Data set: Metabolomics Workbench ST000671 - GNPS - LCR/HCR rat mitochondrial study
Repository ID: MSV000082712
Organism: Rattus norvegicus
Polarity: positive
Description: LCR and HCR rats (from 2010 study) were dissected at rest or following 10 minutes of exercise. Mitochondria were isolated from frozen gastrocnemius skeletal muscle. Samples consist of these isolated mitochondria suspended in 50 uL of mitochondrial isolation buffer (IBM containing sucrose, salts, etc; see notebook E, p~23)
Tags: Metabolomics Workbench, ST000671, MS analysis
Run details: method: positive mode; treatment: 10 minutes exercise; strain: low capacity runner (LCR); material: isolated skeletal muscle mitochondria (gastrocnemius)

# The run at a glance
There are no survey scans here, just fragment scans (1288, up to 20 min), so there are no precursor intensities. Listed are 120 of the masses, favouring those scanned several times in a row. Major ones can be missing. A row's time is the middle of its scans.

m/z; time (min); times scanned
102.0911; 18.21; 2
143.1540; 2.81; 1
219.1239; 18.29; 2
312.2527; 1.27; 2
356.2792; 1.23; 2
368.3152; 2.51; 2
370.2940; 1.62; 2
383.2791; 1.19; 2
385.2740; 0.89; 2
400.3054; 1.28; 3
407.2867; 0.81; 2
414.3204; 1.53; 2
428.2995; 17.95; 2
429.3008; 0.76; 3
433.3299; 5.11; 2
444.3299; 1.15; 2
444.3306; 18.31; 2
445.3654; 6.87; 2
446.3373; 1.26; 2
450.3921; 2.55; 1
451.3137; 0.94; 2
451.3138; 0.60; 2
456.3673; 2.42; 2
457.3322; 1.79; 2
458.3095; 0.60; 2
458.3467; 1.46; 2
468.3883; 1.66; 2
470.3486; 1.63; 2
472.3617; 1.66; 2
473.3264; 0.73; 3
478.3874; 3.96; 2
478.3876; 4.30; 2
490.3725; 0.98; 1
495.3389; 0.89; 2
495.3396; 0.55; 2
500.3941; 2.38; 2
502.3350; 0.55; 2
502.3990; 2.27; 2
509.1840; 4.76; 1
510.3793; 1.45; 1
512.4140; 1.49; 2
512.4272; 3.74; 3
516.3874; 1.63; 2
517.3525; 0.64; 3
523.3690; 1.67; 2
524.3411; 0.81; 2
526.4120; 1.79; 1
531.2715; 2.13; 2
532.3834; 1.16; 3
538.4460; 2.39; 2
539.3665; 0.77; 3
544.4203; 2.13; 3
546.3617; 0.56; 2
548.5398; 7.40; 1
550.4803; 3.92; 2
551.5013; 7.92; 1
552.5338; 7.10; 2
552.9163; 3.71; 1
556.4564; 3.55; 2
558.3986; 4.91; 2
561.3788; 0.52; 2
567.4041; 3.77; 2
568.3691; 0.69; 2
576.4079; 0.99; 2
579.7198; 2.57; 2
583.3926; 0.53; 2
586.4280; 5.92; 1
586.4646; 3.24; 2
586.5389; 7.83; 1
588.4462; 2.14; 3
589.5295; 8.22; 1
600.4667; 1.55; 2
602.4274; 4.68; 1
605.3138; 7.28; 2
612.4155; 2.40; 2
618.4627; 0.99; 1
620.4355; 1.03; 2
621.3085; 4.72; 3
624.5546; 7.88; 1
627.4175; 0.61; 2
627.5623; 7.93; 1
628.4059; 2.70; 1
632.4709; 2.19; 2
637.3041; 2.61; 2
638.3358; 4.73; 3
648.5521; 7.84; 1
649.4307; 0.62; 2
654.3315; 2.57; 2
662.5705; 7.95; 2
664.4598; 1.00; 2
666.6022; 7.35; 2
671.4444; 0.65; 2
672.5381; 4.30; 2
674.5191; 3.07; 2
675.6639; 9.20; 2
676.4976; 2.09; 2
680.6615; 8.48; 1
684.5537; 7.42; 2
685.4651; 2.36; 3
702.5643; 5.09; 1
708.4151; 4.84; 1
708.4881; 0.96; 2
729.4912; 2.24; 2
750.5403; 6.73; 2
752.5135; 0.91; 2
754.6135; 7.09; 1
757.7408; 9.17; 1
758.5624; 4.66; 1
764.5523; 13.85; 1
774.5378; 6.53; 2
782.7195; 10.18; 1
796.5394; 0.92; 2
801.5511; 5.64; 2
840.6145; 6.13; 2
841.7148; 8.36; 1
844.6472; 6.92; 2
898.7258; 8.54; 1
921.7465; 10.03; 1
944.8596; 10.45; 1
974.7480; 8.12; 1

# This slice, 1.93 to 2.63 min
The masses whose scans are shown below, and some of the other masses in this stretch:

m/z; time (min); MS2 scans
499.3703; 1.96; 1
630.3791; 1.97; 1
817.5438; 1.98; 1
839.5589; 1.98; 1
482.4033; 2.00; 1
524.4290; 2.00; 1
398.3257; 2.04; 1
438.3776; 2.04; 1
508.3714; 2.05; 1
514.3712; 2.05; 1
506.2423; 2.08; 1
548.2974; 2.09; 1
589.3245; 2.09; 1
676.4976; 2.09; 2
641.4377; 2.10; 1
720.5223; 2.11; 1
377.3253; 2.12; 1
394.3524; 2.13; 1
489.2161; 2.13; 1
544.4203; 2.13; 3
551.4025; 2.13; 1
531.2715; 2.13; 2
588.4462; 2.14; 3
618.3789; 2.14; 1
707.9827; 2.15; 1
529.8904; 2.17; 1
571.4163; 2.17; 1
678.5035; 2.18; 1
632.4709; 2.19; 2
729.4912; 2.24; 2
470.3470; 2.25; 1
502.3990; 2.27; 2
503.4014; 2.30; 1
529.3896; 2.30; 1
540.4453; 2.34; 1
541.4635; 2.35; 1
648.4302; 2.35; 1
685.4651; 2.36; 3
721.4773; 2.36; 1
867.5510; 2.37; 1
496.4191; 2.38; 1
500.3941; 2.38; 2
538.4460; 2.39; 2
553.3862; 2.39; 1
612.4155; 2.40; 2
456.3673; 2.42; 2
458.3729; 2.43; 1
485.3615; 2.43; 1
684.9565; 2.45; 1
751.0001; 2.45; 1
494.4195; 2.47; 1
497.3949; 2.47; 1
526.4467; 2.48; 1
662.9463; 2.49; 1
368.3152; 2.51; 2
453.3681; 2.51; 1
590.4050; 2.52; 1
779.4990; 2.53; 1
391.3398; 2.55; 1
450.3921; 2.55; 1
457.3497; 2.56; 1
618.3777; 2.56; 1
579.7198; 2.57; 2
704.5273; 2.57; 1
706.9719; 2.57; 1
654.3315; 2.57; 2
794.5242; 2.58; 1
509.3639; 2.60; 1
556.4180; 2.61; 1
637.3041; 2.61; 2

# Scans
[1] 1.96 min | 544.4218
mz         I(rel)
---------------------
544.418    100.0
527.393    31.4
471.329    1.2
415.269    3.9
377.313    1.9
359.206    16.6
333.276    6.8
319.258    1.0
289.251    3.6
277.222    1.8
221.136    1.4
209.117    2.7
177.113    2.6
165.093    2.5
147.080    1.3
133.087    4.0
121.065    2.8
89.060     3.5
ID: Ion C30H58NO7+, likely [M+NH4]+ of C30H54O7; structure open. Estimated probability 0.92.
Peak assignments:
- 544.418 = C30H58NO7+ precursor
- 527.393 = C30H55O7+
- 415.269 = C22H39O7+
- 359.206 = C18H31O7+
- 289.251 = C20H33O+
- 209.117 = C12H17O3+
- 147.080 = C10H11O+
- 121.065 = C8H9O+
Ranked candidates for C30H54O7 [M+NH4]+:
- CC(C)(C)CC(C)(C)c1ccc(OCCOCCOCCOCCOCCOCCO)c(C(C)(C)C)c1 (in silico), p=0.11
- something else, p=0.89

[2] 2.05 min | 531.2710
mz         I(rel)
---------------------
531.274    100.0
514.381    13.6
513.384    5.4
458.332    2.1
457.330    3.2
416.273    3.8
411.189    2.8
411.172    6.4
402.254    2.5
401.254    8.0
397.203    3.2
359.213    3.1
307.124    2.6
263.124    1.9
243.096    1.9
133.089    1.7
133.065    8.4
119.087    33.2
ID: Tentative composition C33H39O6+. This ion alone may not settle the call.

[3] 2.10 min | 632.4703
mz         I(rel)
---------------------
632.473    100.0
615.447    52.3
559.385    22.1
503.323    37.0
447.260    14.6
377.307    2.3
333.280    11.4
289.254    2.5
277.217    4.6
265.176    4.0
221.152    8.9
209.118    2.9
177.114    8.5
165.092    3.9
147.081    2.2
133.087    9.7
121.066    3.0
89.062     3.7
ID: Tentative composition C34H66NO9+. Estimated probability 0.69.
Peak assignments:
- 632.473 = C34H66NO9+ precursor
- 615.447 = C34H63O9+
- 559.385 = C30H55O9+
- 503.323 = C26H47O9+
- 447.260 = C22H39O9+
- 333.280 = C22H37O2+
- 289.254 = C20H33O+
- 277.217 = C18H29O2+
- 221.152 = C14H21O2+
- 209.118 = C12H17O3+
- 165.092 = C10H13O2+
- 147.081 = C10H11O+
Ranked candidates for C34H62O9 [M+NH4]+:
- CC(C)(C)CC(C)(C)c1ccc(OCCOCCOCCOCCOCCOCCOCCOCCO)c(C(C)(C)C)c1 (in silico), p=0.10
- CC(C)(C)c1ccc(OCCOCCOCCOCCOCCOCCOCCOCCO)c(C(C)(C)C)c1C(C)(C)C, p=0.07
- CC(C)(C)c1cc(C(C)(C)C)c(OCCOCCOCCOCCOCCOCCOCCOCCO)c(C(C)(C)C)c1 (in silico), p=0.03
- something else, p=0.80

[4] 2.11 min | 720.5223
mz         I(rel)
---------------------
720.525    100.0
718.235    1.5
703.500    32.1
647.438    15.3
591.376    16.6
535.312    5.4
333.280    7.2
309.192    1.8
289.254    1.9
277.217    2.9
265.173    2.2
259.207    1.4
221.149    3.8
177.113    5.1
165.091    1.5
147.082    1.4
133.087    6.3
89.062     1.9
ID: Precursor loses NH3 to 703.500. Low-mass fragments fit 133.087 C6H13O3+.

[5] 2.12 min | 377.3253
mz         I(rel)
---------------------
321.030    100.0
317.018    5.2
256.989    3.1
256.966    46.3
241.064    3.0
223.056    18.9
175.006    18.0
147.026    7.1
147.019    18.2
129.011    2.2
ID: Tentative composition C21H45O5+. This scan alone may not settle the call.

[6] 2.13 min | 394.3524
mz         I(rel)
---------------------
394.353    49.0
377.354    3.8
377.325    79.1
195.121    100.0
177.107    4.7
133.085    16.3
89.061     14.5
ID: Tentative composition C21H48NO5+. The call may need more than this one scan.

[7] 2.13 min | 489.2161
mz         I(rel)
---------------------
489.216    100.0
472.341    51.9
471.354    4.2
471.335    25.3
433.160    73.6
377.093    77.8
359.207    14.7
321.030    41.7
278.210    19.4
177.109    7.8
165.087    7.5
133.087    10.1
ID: Tentative composition C23H39O7P2+. This ion alone may not settle the call.

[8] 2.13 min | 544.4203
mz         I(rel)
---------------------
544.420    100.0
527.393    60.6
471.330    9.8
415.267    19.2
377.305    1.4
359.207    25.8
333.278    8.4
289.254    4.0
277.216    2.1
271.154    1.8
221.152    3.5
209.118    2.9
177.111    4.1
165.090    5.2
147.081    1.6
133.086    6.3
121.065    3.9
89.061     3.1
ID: Ion C30H58NO7+, likely [M+NH4]+ of C30H54O7; structure open. Estimated probability 0.94.
Peak assignments:
- 544.420 = C30H58NO7+ precursor
- 527.393 = C30H55O7+
- 471.330 = C26H47O7+
- 415.267 = C22H39O7+
- 359.207 = C18H31O7+
- 289.254 = C20H33O+
- 221.152 = C14H21O2+
- 209.118 = C12H17O3+
- 165.090 = C10H13O2+
- 121.065 = C8H9O+
Ranked candidates for C30H54O7 [M+NH4]+:
- CC(C)(C)CC(C)(C)c1ccc(OCCOCCOCCOCCOCCOCCO)c(C(C)(C)C)c1 (in silico), p=0.11
- something else, p=0.89

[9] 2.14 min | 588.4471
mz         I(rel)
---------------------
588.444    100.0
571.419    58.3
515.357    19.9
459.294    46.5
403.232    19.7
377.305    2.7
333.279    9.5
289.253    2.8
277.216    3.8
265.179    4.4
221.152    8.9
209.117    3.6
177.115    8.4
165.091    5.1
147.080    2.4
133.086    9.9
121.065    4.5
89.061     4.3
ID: Ion C32H62NO8+, likely [M+NH4]+ of C32H58O8; structure open. Estimated probability 0.97.
Peak assignments:
- 588.444 = C32H62NO8+ precursor
- 571.419 = C32H59O8+
- 515.357 = C28H51O8+
- 459.294 = C24H43O8+
- 403.232 = C20H35O8+
- 289.253 = C20H33O+
- 277.216 = C18H29O2+
- 265.179 = C16H25O3+
- 209.117 = C12H17O3+
- 165.091 = C10H13O2+
- 147.080 = C10H11O+
- 121.065 = C8H9O+

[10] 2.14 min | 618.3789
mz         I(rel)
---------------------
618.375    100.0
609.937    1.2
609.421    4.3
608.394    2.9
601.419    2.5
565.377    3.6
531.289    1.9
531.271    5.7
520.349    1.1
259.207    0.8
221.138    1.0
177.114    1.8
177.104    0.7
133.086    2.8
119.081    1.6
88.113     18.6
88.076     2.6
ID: Low-mass fragments fit 133.086 C6H13O3+, 119.081 C4H11N2O2+, 88.113 C5H14N+, 88.076 C4H10NO+.

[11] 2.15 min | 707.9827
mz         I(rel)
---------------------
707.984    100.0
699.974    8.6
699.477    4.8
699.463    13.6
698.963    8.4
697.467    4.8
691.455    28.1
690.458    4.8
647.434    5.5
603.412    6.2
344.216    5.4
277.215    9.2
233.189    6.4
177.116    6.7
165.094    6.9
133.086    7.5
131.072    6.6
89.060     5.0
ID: Low-mass fragments fit 89.060 C4H9O2+.

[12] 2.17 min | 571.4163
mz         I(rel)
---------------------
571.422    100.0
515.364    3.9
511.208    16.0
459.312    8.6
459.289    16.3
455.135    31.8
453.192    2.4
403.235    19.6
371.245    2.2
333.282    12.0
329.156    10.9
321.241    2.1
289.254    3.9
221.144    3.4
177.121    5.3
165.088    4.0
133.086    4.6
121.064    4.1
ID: Appears at about the same time as scan 9, and the two masses fit one molecule, C32H58O8, as [M+NH4]+ there and [M+H]+ here. Going by this scan only: Low-mass fragments fit 133.086 C6H13O3+.

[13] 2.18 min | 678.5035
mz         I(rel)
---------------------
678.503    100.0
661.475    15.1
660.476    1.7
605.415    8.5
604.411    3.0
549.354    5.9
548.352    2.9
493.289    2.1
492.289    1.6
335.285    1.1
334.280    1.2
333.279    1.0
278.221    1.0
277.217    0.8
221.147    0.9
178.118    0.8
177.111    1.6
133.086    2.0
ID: Tentative composition C36H70NO10+. The selected precursor is its M+2 isotope peak. Estimated probability 0.79.

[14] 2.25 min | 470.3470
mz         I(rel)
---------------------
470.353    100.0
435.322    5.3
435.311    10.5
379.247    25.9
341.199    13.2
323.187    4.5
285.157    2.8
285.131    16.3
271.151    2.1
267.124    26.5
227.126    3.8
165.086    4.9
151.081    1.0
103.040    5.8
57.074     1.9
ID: Precursor loses H2O + NH3 to 435.311. Low-mass fragments fit 103.040 C4H7O3+.

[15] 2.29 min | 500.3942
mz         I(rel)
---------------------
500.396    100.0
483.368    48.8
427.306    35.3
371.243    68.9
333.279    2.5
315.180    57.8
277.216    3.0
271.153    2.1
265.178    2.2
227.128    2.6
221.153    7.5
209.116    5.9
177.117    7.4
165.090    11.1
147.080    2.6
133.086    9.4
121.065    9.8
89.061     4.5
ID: Ion C28H54NO6+, likely [M+NH4]+ of C28H50O6; structure open. Estimated probability 1.00. Likely class: Benzene and substituted derivatives.
Peak assignments:
- 500.396 = C28H54NO6+ precursor
- 483.368 = C28H51O6+
- 427.306 = C24H43O6+
- 371.243 = C20H35O6+
- 315.180 = C16H27O6+
- 221.153 = C14H21O2+
- 209.116 = C12H17O3+
- 121.065 = C8H9O+

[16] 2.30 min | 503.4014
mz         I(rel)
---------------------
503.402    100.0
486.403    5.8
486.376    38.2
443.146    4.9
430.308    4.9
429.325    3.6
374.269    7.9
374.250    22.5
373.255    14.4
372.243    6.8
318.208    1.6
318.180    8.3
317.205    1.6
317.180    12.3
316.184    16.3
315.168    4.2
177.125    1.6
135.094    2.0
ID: Precursor loses NH3 to 486.376. Formula candidates: C31H55N2OS+ 0.45.

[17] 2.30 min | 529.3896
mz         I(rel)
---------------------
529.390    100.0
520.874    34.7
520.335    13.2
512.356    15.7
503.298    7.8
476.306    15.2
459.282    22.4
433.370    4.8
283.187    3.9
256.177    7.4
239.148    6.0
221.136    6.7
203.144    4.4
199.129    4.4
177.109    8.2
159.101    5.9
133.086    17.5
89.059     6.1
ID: Low-mass fragments fit 89.059 C4H9O2+.

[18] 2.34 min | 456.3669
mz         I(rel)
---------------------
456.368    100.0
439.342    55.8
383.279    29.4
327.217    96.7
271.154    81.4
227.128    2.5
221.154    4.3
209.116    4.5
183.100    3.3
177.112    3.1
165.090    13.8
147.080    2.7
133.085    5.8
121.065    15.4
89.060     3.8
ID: Ion C26H50NO5+, likely [M+NH4]+ of C26H46O5; structure open. Estimated probability 0.98.
Peak assignments:
- 456.368 = C26H50NO5+ precursor
- 439.342 = C26H47O5+
- 383.279 = C22H39O5+
- 327.217 = C18H31O5+
- 271.154 = C14H23O5+
- 221.154 = C14H21O2+
- 209.116 = C12H17O3+
- 165.090 = C10H13O2+
- 121.065 = C8H9O+

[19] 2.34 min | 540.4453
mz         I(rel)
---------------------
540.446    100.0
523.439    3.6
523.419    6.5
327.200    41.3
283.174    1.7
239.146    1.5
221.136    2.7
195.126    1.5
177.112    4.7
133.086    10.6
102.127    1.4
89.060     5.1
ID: Ion C28H62NO8+, likely [M+NH4]+ of C28H58O8; structure open. Estimated probability 0.87.
Peak assignments:
- 540.446 = C28H62NO8+ precursor
- 523.419 = C28H59O8+
- 327.200 = C14H31O8+
- 283.174 = C12H27O7+
Ranked candidates for C28H58O8 [M+NH4]+:
- CCCCCCCCCCCCCCOCCOCCOCCOCCOCCOCCOCCO, p=0.26
- CCCCCCCCCCCCC(C)OCCOCCOCCOCCOCCOCCOCCO (in silico), p=0.06
- something else, p=0.68

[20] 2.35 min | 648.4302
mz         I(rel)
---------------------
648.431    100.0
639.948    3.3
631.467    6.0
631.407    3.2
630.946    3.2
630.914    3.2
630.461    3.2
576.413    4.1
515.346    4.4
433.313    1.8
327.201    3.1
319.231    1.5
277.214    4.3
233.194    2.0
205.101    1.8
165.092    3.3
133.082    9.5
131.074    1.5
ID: Tentative composition C33H62NO11+. The call may need more than this one scan.

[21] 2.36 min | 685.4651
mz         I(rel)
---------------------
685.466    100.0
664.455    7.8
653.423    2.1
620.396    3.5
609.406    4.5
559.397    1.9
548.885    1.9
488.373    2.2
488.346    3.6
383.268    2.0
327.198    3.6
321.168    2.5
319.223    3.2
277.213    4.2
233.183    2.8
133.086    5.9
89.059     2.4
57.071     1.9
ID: Low-mass fragments fit 89.059 C4H9O2+, 57.071 C4H9+.

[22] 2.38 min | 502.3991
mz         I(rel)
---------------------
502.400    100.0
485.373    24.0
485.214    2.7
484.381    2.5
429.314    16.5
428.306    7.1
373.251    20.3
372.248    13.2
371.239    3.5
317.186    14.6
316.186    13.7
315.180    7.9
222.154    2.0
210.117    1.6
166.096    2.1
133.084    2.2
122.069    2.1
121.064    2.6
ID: Precursor loses NH3 to 485.373. Formula candidates: C30H52N3O3+ 0.83. Assuming C30H52N3O3+: peaks explained: 485.373 C30H49N2O3+, 429.314 C26H41N2O3+, 373.251 C22H33N2O3+, 317.186 C18H25N2O3+.

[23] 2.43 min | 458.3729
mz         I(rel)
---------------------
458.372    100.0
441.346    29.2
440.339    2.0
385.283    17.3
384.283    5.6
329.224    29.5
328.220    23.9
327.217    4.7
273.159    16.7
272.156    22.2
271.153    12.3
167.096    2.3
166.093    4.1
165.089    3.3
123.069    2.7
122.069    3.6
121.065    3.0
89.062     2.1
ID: Tentative composition C26H50NO5+. The selected precursor is its M+2 isotope peak.

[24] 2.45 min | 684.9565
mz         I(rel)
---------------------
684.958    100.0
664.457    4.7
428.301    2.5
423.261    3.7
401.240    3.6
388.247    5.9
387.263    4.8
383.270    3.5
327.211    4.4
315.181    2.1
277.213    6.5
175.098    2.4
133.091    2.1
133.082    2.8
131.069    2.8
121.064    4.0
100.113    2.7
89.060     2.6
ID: Low-mass fragments fit 100.113 C6H14N+, 89.060 C4H9O2+.

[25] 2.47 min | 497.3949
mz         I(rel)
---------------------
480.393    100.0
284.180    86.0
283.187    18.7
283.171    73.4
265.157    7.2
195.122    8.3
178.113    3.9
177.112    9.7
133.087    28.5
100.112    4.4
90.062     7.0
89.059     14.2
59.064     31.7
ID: Tentative composition C28H53N2O5+. This ion alone may not settle the call.

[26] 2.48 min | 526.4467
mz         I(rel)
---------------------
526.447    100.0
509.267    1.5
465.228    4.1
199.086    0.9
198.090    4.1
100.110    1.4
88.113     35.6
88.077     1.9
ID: Low-mass fragments fit 88.113 C5H14N+. Formula candidates: C31H60NO5+ 0.26.

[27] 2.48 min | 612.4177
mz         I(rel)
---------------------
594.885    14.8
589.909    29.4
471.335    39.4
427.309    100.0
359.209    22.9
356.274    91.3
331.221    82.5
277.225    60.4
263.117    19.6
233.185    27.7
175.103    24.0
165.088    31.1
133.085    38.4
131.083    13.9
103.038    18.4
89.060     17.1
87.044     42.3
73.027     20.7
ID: Low-mass fragments fit 89.060 C4H9O2+, 87.044 C4H7O2+.

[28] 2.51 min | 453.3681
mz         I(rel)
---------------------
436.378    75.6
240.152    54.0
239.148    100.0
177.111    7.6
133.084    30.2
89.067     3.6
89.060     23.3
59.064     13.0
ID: Ion formula C26H49N2O4+; adduct and structure open. This ion alone may not settle the call.

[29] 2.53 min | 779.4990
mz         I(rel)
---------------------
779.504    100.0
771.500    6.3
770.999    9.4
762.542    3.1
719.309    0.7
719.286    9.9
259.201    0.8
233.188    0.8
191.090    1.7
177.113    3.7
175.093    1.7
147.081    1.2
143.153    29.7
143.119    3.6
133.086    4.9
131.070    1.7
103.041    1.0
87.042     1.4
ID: Low-mass fragments fit 143.153 C8H19N2+, 133.086 C6H13O3+.

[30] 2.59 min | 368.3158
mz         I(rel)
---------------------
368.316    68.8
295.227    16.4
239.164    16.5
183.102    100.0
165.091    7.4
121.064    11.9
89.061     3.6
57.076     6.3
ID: Ion C22H42NO3+, likely [M+NH4]+ of C22H38O3; structure open. Estimated probability 0.91.
Peak assignments:
- 368.316 = C22H42NO3+ precursor
- 295.227 = C18H31O3+
- 239.164 = C14H23O3+
- 183.102 = C10H15O3+
- 165.091 = C10H13O2+
- 121.064 = C8H9O+

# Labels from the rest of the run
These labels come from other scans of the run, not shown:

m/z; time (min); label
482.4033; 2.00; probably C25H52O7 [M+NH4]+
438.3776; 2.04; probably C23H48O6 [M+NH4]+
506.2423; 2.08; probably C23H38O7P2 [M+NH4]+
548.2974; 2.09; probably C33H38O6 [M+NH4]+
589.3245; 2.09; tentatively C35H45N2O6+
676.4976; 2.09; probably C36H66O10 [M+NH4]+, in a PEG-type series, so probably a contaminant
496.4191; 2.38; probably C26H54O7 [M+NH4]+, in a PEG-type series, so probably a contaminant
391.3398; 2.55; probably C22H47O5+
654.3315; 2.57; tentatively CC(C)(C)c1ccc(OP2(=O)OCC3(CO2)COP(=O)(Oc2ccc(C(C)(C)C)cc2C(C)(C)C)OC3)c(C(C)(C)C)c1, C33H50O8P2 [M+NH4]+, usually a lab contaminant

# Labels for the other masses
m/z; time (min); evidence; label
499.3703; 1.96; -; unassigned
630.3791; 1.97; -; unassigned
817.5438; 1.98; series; probably a PEG-type polymer or detergent, in a series with steps of C2H4O
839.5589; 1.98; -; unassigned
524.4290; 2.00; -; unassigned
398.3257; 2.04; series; probably a PEG-type polymer or detergent, in a series with steps of C2H4O
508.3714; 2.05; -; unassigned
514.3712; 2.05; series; probably a PEG-type polymer or detergent, in a series with steps of C2H4O
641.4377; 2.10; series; probably a PEG-type polymer or detergent, in a series with steps of C2H4O
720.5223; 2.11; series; probably a PEG-type polymer or detergent, in a series with steps of C2H4O
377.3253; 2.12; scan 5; tentatively C21H45O5+
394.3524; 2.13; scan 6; tentatively C21H48NO5+
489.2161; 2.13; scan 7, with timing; probably [M+H]+ of the molecule that gives 506.2423 (C23H38O7P2)
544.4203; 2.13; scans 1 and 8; probably C30H54O7 [M+NH4]+, in a PEG-type series, so probably a contaminant
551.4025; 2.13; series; probably a PEG-type polymer or detergent, in a series with steps of C2H4O
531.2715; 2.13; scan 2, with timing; probably [M+H]+ of the molecule that gives 548.2974 (C33H38O6)
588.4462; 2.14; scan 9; probably C32H58O8 [M+NH4]+, in a PEG-type series, so probably a contaminant
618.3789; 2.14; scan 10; unassigned
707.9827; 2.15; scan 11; unassigned
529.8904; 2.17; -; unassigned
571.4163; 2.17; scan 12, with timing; probably [M+H]+ of the molecule that gives 588.4462 (C32H58O8), in a PEG-type series, so probably a contaminant
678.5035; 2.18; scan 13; perhaps an isotope peak of C36H70NO10+
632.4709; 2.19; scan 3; tentatively C34H66NO9+, in a PEG-type series, so probably a contaminant
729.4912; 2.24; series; probably a PEG-type polymer or detergent, in a series with steps of C2H4O
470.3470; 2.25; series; probably a PEG-type polymer or detergent, in a series with steps of C2H4O
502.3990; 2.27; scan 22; unassigned
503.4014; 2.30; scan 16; unassigned
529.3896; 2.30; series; probably a PEG-type polymer or detergent, in a series with steps of C2H4O
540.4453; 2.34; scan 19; probably C28H58O8 [M+NH4]+, in a PEG-type series, so probably a contaminant
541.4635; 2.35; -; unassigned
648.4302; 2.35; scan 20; tentatively C33H62NO11+
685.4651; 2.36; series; probably a PEG-type polymer or detergent, in a series with steps of C2H4O
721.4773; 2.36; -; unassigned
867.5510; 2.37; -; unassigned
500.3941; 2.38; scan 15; probably C28H50O6 [M+NH4]+, in a PEG-type series, so probably a contaminant
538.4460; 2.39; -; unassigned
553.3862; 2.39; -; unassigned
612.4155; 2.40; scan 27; unassigned
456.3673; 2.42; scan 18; probably C26H46O5 [M+NH4]+, in a PEG-type series, so probably a contaminant
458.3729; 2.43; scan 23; perhaps an isotope peak of C26H50NO5+
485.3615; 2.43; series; probably a PEG-type polymer or detergent, in a series with steps of C2H4O
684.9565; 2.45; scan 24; unassigned
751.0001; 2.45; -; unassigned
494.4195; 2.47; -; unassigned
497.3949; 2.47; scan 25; tentatively C28H53N2O5+
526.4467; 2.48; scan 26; unassigned
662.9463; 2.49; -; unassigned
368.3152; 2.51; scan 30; probably C22H38O3 [M+NH4]+, in a PEG-type series, so probably a contaminant
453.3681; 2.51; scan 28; probably C26H49N2O4+
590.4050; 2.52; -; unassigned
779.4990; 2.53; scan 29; unassigned
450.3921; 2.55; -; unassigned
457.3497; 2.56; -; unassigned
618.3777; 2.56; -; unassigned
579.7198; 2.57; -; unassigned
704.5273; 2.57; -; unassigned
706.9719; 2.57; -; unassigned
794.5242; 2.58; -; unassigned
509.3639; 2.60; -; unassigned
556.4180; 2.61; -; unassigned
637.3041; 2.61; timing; probably [M+H]+ of the molecule that gives 654.3315 (C33H50O8P2), usually a lab contaminant

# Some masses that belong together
- At 2.08 min, 2 masses probably come from one molecule, C23H38O7P2: 506.2423 [M+NH4]+ and 489.2161 [M+H]+.
- At 2.09 min, 2 masses probably come from one molecule, C33H38O6: 548.2974 [M+NH4]+ and 531.2715 [M+H]+.
- At 2.14 min, 2 masses probably come from one molecule, C32H58O8, in a PEG-type series, so probably a contaminant: 588.4462 [M+NH4]+ and 571.4163 [M+H]+.
- At 2.57 min, 2 masses probably come from one molecule, tentatively CC(C)(C)c1ccc(OP2(=O)OCC3(CO2)COP(=O)(Oc2ccc(C(C)(C)C)cc2C(C)(C)C)OC3)c(C(C)(C)C)c1 (C33H50O8P2), usually a lab contaminant: 654.3315 [M+NH4]+ and 637.3041 [M+H]+.